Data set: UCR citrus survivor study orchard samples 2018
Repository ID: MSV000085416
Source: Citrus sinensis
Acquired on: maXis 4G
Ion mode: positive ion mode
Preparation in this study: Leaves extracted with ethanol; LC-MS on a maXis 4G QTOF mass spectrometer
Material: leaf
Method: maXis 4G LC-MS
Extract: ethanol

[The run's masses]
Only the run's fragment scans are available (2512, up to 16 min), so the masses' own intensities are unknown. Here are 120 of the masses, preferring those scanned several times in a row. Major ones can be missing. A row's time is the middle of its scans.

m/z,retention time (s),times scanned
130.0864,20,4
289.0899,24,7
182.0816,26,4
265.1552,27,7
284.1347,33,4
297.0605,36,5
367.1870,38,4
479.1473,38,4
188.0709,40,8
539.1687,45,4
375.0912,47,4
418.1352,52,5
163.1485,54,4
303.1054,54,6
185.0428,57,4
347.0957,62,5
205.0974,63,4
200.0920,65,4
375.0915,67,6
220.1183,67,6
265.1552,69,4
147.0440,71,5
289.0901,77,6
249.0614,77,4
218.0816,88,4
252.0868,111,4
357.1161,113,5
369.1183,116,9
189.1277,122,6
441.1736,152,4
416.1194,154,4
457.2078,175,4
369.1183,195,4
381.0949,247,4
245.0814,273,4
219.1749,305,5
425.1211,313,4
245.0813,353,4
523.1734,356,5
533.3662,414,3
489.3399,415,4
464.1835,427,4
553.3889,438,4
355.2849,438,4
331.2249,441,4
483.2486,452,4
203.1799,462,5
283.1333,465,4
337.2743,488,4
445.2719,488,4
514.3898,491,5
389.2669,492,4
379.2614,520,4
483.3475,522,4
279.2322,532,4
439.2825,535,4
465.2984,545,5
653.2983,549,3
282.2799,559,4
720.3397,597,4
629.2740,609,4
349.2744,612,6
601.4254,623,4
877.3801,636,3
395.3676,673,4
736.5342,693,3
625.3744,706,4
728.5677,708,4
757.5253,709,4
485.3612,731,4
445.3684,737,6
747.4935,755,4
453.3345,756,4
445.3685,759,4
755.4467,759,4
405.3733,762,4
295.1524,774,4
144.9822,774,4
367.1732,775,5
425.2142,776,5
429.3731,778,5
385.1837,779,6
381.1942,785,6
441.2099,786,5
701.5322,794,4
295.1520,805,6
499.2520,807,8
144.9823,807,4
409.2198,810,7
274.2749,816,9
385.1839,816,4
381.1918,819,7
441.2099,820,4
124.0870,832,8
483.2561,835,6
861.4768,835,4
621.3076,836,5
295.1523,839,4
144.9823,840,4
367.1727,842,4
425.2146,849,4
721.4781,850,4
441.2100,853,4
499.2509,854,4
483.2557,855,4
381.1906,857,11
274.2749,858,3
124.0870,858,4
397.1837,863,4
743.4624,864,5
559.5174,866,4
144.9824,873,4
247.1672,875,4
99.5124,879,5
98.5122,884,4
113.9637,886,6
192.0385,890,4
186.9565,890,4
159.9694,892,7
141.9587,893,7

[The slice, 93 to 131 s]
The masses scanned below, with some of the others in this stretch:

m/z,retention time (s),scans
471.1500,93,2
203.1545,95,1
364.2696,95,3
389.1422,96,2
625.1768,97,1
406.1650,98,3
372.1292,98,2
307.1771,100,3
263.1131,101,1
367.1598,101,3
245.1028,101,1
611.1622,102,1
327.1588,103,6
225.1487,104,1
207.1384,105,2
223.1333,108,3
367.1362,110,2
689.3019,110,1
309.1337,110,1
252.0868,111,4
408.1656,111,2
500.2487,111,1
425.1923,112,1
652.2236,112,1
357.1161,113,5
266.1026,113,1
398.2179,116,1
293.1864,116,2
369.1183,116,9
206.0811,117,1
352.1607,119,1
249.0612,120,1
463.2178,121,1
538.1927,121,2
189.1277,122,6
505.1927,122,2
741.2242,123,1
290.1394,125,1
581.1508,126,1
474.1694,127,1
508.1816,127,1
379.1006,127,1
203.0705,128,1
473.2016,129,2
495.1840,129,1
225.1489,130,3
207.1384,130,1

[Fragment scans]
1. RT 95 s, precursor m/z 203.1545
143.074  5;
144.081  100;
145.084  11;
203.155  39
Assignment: Composition C13H19N2+; not identified further. A better scan would help confirm this. Estimated probability 0.97.
Fragment ions:
  144.081: C10H10N+ (C3H9N lost)
  203.155: C13H19N2+ precursor

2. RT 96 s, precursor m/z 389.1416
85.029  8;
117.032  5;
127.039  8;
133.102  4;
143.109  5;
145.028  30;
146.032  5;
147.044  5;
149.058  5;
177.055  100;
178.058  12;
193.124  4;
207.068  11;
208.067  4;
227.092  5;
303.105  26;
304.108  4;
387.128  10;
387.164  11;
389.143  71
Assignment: Best ion formula, uncertain: C15H26NaO10+. A better scan would help confirm this. Estimated probability 0.70.
Fragment ions:
  85.029: C4H5O2+
  127.039: C6H7O3+
  133.102: C10H13+
  145.028: C9H5O2+
  147.044: C9H7O2+
  149.058: C7H10NaO2+
  177.055: C10H9O3+
  227.092: C11H15O5+
  303.105: C11H20NaO8+ (C4H6O2 lost)
  389.143: C15H26NaO10+ precursor

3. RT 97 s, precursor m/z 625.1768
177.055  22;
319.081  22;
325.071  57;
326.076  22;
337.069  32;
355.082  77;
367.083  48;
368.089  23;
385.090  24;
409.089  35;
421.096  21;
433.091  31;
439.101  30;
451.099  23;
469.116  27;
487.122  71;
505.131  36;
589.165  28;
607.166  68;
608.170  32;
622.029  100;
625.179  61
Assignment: Composition C28H33O16+; not identified further. A better scan would help confirm this.

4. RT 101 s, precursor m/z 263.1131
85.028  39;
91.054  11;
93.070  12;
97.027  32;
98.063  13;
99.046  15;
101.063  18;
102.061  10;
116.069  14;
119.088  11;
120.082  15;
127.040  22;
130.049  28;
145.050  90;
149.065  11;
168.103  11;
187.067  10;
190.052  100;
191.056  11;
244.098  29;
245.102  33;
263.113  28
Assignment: Neutral losses: H2O to 245.102. By mass alone: 168.103 C9H14NO2+, 145.050 C6H9O4+, 127.040 C6H7O3+, 93.070 C7H9+, 85.028 C4H5O2+.

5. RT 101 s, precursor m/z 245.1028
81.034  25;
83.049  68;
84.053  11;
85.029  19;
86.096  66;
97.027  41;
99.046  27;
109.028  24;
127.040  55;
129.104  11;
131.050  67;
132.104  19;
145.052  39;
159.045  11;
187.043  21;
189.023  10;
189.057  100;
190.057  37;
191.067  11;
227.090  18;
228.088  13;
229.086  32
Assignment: Neutral losses: C6H10O4 to 99.046, C6H10O5 to 83.049. By mass alone: 109.028 C6H5O2+, 86.096 C5H12N+, 85.029 C4H5O2+, 81.034 C5H5O+. Commonly read as 86.096 (leucine or isoleucine immonium), though other structures fit.

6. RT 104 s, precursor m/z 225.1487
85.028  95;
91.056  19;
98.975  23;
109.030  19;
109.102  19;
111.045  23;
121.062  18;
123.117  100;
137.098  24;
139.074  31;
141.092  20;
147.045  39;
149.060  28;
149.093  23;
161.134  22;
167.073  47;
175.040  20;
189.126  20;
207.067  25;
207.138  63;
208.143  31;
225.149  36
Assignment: Neutral losses: H2O to 207.138, 2 H2O to 189.126, CH2O2 + H2O to 161.134. By mass alone: 123.117 C9H15+, 85.028 C4H5O2+.

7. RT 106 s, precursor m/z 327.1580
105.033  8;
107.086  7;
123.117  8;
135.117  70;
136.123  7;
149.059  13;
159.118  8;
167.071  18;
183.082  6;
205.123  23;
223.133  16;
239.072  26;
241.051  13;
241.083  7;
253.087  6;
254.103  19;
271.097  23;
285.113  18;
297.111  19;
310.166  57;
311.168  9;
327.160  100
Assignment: Best ion formula, uncertain: C20H23O4+. Estimated probability 0.59.
Fragment ions:
  105.033: C7H5O+
  107.086: C8H11+
  123.117: C9H15+
  135.117: C10H15+ (C10H8O4 lost)
  149.059: C9H9O2+ (C11H14O2 lost)
  167.071: C9H11O3+ (C11H12O lost)
  205.123: C13H17O2+ (C7H6O2 lost)
  223.133: C13H19O3+ (C7H4O lost)
  253.087: C16H13O3+ (C4H10O lost)
  271.097: C16H15O4+ (C4H8 lost)
  285.113: C17H17O4+ (C3H6 lost)
  327.160: C20H23O4+ precursor

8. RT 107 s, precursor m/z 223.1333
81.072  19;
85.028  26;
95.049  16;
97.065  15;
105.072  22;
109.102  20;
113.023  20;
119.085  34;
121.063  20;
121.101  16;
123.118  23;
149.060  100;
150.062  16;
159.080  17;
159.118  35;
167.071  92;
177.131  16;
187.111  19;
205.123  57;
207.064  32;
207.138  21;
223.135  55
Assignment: Neutral losses: H2O to 205.123, 2 H2O to 187.111, C4H8 to 167.071, CH2O2 + H2O to 159.118. By mass alone: 121.101 C9H13+, 119.085 C9H11+, 113.023 C5H5O3+, 109.102 C8H13+, 97.065 C6H9O+, 85.028 C4H5O2+.

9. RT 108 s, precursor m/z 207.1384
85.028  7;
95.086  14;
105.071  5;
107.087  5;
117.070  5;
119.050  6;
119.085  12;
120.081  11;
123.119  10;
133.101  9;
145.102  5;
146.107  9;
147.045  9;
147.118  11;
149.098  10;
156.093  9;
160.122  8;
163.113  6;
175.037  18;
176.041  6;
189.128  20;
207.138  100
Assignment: Neutral losses: H2O to 189.128, C2H4O2 to 147.118. By mass alone: 133.101 C10H13+, 119.085 C9H11+, 117.070 C9H9+, 95.086 C7H11+, 85.028 C4H5O2+.

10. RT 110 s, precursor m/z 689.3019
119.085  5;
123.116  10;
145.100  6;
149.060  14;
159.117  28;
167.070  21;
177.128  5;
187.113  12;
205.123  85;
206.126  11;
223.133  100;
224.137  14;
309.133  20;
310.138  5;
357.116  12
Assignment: Best ion formula, uncertain: C32H49O16+. Estimated probability 0.62.
Fragment ions:
  119.085: C9H11+
  123.116: C9H15+
  149.060: C9H9O2+
  159.117: C12H15+
  167.070: C9H11O3+
  177.128: C12H17O+
  187.113: C13H15O+
  205.123: C13H17O2+
  223.133: C13H19O3+
  309.133: C16H21O6+

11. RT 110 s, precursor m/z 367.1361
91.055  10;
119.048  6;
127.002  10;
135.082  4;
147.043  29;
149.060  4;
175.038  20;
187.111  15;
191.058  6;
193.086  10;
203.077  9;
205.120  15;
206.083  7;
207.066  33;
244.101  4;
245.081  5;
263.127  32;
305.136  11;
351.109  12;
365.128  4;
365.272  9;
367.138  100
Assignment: C16H24NaO8+; most likely C16H24O8 as [M+Na]+. No structure assigned.

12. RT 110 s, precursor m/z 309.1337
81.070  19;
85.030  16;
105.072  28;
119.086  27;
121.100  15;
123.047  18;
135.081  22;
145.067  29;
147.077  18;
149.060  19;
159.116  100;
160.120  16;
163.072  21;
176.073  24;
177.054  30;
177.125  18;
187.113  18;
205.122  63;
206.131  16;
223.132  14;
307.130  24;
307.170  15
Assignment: Best ion formula, uncertain: C16H21O6+. A better scan would help confirm this.

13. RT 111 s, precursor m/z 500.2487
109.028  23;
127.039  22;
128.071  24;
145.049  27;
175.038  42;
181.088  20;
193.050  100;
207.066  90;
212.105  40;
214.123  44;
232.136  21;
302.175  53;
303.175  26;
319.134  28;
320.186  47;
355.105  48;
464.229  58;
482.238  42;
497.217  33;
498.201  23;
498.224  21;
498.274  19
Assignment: Neutral losses: H2O to 482.238, C6H12O6 to 320.186. By mass alone: 145.049 C6H9O4+, 128.071 C6H10NO2+, 127.039 C6H7O3+.

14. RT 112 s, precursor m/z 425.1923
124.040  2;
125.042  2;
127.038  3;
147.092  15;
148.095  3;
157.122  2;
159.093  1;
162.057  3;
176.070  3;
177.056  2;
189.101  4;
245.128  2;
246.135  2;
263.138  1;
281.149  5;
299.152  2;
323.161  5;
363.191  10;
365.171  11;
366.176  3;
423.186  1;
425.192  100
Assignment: Neutral losses: C2H4O2 to 365.171, C6H12O6 to 245.128. By mass alone: 157.122 C9H17O2+, 147.092 C9H11N2+.

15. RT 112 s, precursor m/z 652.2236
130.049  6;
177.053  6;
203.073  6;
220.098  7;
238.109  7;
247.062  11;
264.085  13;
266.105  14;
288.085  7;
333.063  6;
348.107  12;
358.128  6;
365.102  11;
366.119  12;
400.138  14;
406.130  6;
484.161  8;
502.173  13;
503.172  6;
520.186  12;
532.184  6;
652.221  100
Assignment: C30H38NO15+; most likely C30H37NO15 as [M+H]+. No structure assigned. Estimated probability 0.90.
Fragment ions:
  130.049: C5H8NO3+
  203.073: C15H9N+•
  333.063: C19H11NO5+•
  348.107: C14H20O10+•
  358.128: C19H20NO6+
  365.102: C21H17O6+
  366.119: C17H20NO8+
  400.138: C18H24O10+•
  484.161: C25H26NO9+ (C5H12O6 lost)
  503.172: C29H27O8+
  652.221: C30H38NO15+ precursor

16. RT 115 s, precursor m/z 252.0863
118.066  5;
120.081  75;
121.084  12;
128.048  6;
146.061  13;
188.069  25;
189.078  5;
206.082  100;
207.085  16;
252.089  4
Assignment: [M+H]+ of C12H13NO5; best candidate, uncertain: n-carboxyacetyl-d-phenylalanine, O=C(O)CC(=O)NC(Cc1ccccc1)C(=O)O. A better scan would help confirm this. Estimated probability 0.55.
Ranked candidates for C12H13NO5 [M+H]+:
  n-carboxyacetyl-d-phenylalanine, O=C(O)CC(=O)NC(Cc1ccccc1)C(=O)O, p=0.55
  none of these, p=0.45
Fragment ions:
  120.081: C8H10N+ (C4H4O5 lost)
  146.061: C9H8NO+ (C3H6O4 lost)
  206.082: C11H12NO3+ (CH2O2 lost)
  252.089: C12H14NO5+ precursor

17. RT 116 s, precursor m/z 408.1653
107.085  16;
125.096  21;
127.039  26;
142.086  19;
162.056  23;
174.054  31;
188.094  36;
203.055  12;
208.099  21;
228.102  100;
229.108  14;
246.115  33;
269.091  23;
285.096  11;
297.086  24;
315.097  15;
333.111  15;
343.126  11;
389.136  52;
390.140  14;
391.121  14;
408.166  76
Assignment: Best ion formula, uncertain: C20H26NO8+.

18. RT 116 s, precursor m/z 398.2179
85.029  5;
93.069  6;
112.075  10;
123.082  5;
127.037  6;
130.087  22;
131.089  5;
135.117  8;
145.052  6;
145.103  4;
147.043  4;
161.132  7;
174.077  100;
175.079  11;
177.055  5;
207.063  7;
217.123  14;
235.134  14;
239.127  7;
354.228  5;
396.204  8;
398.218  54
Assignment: Best ion formula, uncertain: C20H32NO7+. A better scan would help confirm this. Estimated probability 0.80.
Fragment ions:
  85.029: C4H5O2+
  93.069: C7H9+
  130.087: C6H12NO2+
  135.117: C10H15+
  161.132: C12H17+
  174.077: C7H12NO4+
  177.055: C10H9O3+
  217.123: C14H17O2+ (C6H15NO5 lost)
  235.134: C14H19O3+ (C6H13NO4 lost)
  354.228: C19H32NO5+ (CO2 lost)
  398.218: C20H32NO7+ precursor

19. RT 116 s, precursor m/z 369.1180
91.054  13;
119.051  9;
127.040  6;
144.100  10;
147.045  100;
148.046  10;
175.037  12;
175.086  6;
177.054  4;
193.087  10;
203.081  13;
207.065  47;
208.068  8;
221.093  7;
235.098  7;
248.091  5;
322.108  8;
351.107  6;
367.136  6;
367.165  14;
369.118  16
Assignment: C17H21O9+; most likely C17H20O9 as [M+H]+. No structure assigned. A better scan would help confirm this. Estimated probability 0.81.
Fragment ions:
  91.054: C7H7+
  127.040: C6H7O3+
  147.045: C9H7O2+
  193.087: C11H13O3+ (C6H8O6 lost)
  207.065: C11H11O4+ (C6H10O5 lost)
  369.118: C17H21O9+ precursor

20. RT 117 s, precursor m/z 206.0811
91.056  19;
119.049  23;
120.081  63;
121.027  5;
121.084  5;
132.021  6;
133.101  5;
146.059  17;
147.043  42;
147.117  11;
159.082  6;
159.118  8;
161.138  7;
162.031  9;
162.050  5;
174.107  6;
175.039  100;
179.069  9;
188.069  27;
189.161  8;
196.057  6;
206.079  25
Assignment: C11H12NO3+; most likely C11H11NO3 as [M+H]+. No structure assigned. A better scan would help confirm this. Estimated probability 0.84.
Fragment ions:
  119.049: C8H7O+ (C3H5NO2 lost)
  120.081: C8H10N+ (C3H2O3 lost)
  175.039: C10H7O3+ (CH5N lost)
  206.079: C11H12NO3+ precursor

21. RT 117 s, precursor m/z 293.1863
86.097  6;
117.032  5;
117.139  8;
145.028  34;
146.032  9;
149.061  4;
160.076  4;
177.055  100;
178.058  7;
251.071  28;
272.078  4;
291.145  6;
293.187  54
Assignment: C16H25N2O3+; most likely C16H24N2O3 as [M+H]+. No structure assigned. A better scan would help confirm this. Estimated probability 0.80.
Ranked candidates for C16H24N2O3 [M+H]+:
  COc1cc(C=CC(=O)NCCCCCCN)ccc1O (in silico), p=0.06
  CNCCCCCNC(=O)C=Cc1ccc(O)c(OC)c1 (in silico), p=0.04
  none of these, p=0.90
Fragment ions:
  86.097: C5H12N+
  117.139: C6H17N2+ (C10H8O3 lost)
  145.028: C9H5O2+
  160.076: C10H10NO+ (C6H15NO2 lost)
  177.055: C10H9O3+ (C6H16N2 lost)
  293.187: C16H25N2O3+ precursor

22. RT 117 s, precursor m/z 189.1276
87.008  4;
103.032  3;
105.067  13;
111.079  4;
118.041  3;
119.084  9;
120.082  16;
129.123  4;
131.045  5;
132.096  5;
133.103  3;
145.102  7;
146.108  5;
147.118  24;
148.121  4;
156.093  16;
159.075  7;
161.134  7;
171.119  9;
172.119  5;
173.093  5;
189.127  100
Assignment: Neutral losses: C2H2O to 147.118.

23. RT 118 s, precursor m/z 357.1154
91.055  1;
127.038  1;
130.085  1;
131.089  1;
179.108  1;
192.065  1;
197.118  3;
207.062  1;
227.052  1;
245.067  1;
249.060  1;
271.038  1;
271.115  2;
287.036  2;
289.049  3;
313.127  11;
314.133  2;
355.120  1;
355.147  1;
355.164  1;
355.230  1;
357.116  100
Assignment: Best ion formula, uncertain: C14H22NaO9+. A better scan would help confirm this. Estimated probability 0.81.
Fragment ions:
  91.055: C7H7+
  127.038: C6H7O3+
  197.118: C11H17O3+ (C3H5NaO6 lost)
  207.062: C9H12NaO4+ (C5H10O5 lost)
  249.060: C9H13O8+ (C5H9NaO lost)
  271.115: C11H20NaO6+ (C3H2O3 lost)
  313.127: C13H22NaO7+ (CO2 lost)
  357.116: C14H22NaO9+ precursor

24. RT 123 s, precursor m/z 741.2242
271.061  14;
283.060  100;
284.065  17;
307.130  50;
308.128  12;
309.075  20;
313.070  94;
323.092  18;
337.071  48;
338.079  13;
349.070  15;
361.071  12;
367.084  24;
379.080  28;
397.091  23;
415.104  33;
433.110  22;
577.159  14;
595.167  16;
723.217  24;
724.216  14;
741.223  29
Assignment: C33H41O19+; most likely C33H40O19 as [M+H]+. No structure assigned. Estimated probability 0.97.
Fragment ions:
  271.061: C15H11O5+
  283.060: C16H11O5+
  313.070: C17H13O6+
  323.092: C19H15O5+
  337.071: C19H13O6+
  338.079: C19H14O6+•
  349.070: C20H13O6+
  361.071: C21H13O6+
  397.091: C21H17O8+
  595.167: C27H31O15+ (C6H10O4 lost)
  741.223: C33H41O19+ precursor

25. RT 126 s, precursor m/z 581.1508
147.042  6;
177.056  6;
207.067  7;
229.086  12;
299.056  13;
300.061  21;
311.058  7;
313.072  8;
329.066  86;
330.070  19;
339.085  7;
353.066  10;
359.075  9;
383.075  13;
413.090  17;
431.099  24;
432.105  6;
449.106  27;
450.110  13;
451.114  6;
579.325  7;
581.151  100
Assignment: Composition C26H29O15+; not identified further. Estimated probability 1.00. Likely class: Flavonoids.
Fragment ions:
  177.056: C10H9O3+
  229.086: C14H13O3+
  299.056: C16H11O6+
  329.066: C17H13O7+
  353.066: C19H13O7+
  431.099: C21H19O10+ (C5H10O5 lost)
  581.151: C26H29O15+ precursor

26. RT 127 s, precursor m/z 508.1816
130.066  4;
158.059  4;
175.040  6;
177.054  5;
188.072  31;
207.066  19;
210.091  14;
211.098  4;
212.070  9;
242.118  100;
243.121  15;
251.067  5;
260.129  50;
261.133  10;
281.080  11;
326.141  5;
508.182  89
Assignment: C24H30NO11+; most likely C24H29NO11 as [M+H]+. No structure assigned. Estimated probability 0.91.
Fragment ions:
  130.066: C9H8N+
  175.040: C10H7O3+
  177.054: C10H9O3+
  188.072: C11H10NO2+
  207.066: C11H11O4+
  210.091: C14H12NO+
  212.070: C13H10NO2+
  242.118: C15H16NO2+
  260.129: C15H18NO3+

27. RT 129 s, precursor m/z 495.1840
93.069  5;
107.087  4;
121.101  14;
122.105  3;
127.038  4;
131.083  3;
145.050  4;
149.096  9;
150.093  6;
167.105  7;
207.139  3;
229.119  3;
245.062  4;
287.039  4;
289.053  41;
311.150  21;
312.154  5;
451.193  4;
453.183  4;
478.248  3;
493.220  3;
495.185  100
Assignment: C22H32NaO11+; most likely C22H32O11 as [M+Na]+. No structure assigned. Estimated probability 0.95.
Fragment ions:
  93.069: C7H9+
  121.101: C9H13+
  127.038: C6H7O3+
  145.050: C6H9O4+
  149.096: C10H13O+
  167.105: C8H16NaO2+
  207.139: C13H19O2+
  289.053: C9H14NaO9+
  311.150: C16H23O6+ (C6H9NaO5 lost)
  495.185: C22H32NaO11+ precursor

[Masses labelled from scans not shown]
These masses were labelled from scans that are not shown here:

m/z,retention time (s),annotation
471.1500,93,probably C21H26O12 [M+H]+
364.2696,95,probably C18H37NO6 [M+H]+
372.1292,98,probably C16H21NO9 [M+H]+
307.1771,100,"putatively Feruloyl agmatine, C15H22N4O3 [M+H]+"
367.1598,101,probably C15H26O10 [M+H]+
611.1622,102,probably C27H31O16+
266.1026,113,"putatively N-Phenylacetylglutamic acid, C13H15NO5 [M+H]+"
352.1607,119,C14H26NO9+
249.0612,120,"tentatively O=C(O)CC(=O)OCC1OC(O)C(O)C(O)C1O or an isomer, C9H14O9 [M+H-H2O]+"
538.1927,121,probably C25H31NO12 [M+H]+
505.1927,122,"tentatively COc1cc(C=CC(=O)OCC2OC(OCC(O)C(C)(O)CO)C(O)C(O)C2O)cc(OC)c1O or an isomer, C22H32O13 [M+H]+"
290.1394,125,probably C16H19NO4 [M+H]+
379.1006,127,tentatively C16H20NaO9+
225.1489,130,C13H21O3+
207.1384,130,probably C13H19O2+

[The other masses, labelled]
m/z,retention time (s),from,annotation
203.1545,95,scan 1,probably C13H19N2+
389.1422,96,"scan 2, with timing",probably [M+Na]+ of the molecule that gives 367.1598 (C15H26O10)
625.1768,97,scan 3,probably C28H33O16+
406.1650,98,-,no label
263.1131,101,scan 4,no label
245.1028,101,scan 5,no label
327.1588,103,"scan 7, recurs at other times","tentatively C20H23O4+ (perhaps background, or a peak's tail)"
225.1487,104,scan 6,no label
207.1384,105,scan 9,no label
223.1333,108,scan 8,no label
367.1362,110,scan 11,probably C16H24O8 [M+Na]+
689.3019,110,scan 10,tentatively C32H49O16+
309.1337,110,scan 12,tentatively C16H21O6+
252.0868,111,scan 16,"tentatively n-carboxyacetyl-d-phenylalanine, C12H13NO5 [M+H]+"
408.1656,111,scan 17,tentatively C20H26NO8+
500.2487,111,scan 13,no label
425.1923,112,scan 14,no label
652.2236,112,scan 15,probably C30H37NO15 [M+H]+
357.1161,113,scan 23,tentatively C14H22NaO9+
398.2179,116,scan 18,tentatively C20H32NO7+
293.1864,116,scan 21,probably C16H24N2O3 [M+H]+
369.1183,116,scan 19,probably C17H20O9 [M+H]+
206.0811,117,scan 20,probably C11H11NO3 [M+H]+
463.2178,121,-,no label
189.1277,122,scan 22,no label
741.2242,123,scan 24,probably C33H40O19 [M+H]+
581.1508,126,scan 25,C26H29O15+
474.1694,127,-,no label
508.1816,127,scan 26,probably C24H29NO11 [M+H]+
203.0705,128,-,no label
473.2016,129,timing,probably [M+H]+ of the molecule that gives 495.1840 (C22H32O11)
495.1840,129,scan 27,probably C22H32O11 [M+Na]+

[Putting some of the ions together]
- At 101 s, 2 masses probably come from one molecule, C15H26O10: 367.1598 [M+H]+ and 389.1422 [M+Na]+.
- At 129 s, 2 masses probably come from one molecule, C22H32O11: 495.1840 [M+Na]+ and 473.2016 [M+H]+.